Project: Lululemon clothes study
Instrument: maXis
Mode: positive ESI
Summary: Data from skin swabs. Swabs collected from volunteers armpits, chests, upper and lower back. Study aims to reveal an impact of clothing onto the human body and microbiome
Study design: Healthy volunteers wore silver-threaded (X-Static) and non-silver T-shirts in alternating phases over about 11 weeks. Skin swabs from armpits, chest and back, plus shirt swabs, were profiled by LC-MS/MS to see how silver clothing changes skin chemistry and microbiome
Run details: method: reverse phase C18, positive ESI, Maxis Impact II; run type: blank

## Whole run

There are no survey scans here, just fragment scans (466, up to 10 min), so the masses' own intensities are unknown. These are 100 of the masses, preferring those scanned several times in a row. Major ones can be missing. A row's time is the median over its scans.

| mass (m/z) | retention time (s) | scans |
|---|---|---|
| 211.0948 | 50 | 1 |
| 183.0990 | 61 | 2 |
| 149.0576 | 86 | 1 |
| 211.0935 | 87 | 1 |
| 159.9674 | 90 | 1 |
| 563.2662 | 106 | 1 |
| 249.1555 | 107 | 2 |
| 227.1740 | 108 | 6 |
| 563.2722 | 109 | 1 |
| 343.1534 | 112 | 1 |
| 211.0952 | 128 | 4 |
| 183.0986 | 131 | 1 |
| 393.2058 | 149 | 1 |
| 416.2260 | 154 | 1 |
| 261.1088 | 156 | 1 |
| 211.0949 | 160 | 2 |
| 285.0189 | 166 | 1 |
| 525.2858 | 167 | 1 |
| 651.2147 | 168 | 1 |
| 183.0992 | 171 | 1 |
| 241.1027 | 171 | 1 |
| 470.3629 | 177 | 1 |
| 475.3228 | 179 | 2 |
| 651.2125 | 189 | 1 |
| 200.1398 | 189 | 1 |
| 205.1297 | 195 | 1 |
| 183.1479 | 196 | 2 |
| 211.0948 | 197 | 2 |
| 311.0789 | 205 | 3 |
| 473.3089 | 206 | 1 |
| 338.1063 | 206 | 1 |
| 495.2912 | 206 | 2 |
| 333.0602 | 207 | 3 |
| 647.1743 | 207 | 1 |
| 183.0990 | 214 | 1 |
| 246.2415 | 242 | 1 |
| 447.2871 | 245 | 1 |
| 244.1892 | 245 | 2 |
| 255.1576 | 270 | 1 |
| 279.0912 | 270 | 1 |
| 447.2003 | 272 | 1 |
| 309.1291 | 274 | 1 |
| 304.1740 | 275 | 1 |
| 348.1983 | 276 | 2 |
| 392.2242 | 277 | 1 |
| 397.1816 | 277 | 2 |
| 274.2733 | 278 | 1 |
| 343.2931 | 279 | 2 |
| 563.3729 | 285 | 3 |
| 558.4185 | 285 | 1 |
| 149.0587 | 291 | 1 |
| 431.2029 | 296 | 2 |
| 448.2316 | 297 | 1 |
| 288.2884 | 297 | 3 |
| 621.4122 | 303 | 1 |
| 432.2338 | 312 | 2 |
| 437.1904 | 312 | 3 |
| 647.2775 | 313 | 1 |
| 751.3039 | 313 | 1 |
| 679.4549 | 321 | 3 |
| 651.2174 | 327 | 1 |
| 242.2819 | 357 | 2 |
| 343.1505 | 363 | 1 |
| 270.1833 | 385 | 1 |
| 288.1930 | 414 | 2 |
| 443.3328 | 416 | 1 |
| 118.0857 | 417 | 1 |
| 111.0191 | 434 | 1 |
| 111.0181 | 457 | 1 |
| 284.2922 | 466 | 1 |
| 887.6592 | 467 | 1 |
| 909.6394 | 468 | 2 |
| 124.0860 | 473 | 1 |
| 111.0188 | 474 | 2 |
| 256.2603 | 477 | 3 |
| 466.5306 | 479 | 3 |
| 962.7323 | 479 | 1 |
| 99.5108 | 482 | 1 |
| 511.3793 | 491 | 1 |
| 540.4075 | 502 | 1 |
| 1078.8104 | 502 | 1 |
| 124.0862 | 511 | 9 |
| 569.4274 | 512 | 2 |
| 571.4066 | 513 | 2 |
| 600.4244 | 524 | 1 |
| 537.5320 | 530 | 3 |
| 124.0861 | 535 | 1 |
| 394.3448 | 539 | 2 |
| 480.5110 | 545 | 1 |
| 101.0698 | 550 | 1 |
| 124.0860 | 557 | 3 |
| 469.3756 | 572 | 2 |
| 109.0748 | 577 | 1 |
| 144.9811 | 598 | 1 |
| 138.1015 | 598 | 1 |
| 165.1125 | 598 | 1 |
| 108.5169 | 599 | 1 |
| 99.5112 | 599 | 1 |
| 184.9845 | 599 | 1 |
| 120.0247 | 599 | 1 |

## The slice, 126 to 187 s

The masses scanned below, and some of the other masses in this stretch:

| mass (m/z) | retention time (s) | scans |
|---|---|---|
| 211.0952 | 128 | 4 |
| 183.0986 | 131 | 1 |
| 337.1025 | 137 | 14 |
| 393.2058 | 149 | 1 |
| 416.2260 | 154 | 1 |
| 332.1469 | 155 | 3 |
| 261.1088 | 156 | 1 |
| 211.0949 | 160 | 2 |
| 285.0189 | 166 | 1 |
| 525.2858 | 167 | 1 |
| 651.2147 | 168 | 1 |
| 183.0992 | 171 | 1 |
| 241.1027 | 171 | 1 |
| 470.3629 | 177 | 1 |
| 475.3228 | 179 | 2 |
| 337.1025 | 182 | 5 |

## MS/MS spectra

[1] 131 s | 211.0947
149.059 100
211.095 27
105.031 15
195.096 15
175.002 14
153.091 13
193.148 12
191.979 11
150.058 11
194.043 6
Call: Tentative composition C11H15O4+. A better scan would help confirm this.
Peaks:
m/z 211.095 C11H15O4+ (precursor)
m/z 153.091 C9H13O2+ loss of C2H2O2
m/z 149.059 C9H9O2+ loss of C2H6O2
Candidates for C11H14O4 [M+H]+, with the chance of each:
2-(2-Hydroxyethoxy)ethyl benzoate, O=C(OCCOCCO)c1ccccc1 (0.13)
not listed (0.87)

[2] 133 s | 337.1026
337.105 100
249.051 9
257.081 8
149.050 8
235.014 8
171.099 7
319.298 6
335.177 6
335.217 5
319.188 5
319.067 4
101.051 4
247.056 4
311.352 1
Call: No confident formula. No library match.

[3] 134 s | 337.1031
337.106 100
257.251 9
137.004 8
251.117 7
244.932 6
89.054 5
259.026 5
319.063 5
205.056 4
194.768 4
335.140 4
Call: Tentative composition C18H18NaO5+. This ion alone may not settle the call.

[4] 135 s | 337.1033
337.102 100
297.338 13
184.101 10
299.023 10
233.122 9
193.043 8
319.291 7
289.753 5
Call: Tentative composition C18H18NaO5+. This ion alone may not settle the call.

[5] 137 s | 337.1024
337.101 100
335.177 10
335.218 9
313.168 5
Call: Tentative composition C18H18NaO5+. This ion alone may not settle the call.

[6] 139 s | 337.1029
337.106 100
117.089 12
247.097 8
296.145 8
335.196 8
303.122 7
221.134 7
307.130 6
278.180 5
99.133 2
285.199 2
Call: Tentative composition C18H18NaO5+. This ion alone may not settle the call.

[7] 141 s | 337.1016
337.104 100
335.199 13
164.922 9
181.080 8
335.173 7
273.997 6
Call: Tentative composition C18H18NaO5+. This ion alone may not settle the call.

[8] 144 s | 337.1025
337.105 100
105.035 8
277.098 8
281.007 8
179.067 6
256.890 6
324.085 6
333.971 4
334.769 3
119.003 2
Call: Tentative composition C18H18NaO5+. This ion alone may not settle the call.

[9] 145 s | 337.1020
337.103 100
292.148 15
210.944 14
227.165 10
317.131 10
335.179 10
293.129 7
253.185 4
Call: Tentative composition C18H18NaO5+. This ion alone may not settle the call.

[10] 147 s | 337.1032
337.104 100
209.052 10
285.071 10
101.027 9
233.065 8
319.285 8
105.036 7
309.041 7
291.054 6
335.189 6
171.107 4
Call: Tentative composition C18H18NaO5+. This ion alone may not settle the call.

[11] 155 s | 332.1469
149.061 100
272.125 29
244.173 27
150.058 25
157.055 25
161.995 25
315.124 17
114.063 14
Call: Tentative composition C18H22NO5+. A better scan would help confirm this.
Peaks:
m/z 315.124 C18H19O5+ loss of NH3
m/z 244.173 C16H22NO+ loss of C2O4
m/z 149.061 C9H9O2+

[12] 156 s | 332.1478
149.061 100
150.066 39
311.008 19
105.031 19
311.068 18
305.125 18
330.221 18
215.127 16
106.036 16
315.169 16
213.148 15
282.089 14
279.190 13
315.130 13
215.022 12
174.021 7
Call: Ion C18H22NO5+, likely [M+NH4]+ of C18H18O5; structure open. A better scan would help confirm this.
Peaks:
m/z 149.061 C9H9O2+
Candidates for C18H18O5 [M+NH4]+, with the chance of each:
Diethylene glycol dibenzoate, O=C(OCCOCCOC(=O)c1ccccc1)c1ccccc1 (0.32)
not listed (0.68)

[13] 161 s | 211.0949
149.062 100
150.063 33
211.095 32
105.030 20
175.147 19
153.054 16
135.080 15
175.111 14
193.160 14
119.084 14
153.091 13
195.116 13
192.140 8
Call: Likely 2-(2-Hydroxyethoxy)ethyl benzoate, O=C(OCCOCCO)c1ccccc1 (C11H14O4, [M+H]+). Class: Benzene and substituted derivatives. A better scan would help confirm this.
Peaks:
m/z 211.095 C11H15O4+ (precursor)
m/z 153.091 C9H13O2+ loss of C2H2O2
m/z 153.054 C8H9O3+ loss of C3H6O
m/z 149.062 C9H9O2+ loss of C2H6O2
m/z 135.080 C9H11O+ loss of C2H4O3
Candidates for C11H14O4 [M+H]+, with the chance of each:
2-(2-Hydroxyethoxy)ethyl benzoate, O=C(OCCOCCO)c1ccccc1 (0.70)
not listed (0.30)

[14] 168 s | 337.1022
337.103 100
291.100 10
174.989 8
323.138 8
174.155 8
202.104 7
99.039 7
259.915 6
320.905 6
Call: Tentative composition C18H18NaO5+. This ion alone may not settle the call.

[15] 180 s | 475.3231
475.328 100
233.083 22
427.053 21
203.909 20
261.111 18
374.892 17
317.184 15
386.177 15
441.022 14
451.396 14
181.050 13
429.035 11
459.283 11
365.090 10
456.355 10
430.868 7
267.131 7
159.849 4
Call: Tentative composition C24H44N4NaO4+. This ion alone may not settle the call.

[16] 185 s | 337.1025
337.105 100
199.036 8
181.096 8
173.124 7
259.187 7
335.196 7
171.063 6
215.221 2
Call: Tentative composition C18H18NaO5+. This ion alone may not settle the call.

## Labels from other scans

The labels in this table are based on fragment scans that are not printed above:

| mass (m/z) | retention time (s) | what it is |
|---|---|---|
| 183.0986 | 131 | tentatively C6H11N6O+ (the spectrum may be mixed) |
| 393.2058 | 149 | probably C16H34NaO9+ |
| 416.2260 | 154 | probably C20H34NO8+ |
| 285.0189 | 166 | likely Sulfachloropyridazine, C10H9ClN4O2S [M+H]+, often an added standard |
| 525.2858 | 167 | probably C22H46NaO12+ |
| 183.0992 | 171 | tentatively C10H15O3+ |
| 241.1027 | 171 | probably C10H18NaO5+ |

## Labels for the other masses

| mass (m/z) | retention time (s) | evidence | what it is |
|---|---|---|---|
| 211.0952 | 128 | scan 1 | tentatively C11H15O4+ |
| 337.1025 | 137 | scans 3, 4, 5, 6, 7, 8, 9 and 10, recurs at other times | tentatively C18H18NaO5+ (perhaps background, or a peak's tail) |
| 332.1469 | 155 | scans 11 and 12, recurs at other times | probably C18H18O5 [M+NH4]+ (perhaps background, or a peak's tail) |
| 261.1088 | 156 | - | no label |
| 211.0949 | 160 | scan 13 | likely 2-(2-Hydroxyethoxy)ethyl benzoate, C11H14O4 [M+H]+, usually a lab contaminant |
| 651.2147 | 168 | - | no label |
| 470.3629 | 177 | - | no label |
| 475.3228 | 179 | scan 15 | tentatively C24H44N4NaO4+ |
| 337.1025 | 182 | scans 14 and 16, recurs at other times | tentatively C18H18NaO5+ (perhaps background, or a peak's tail) |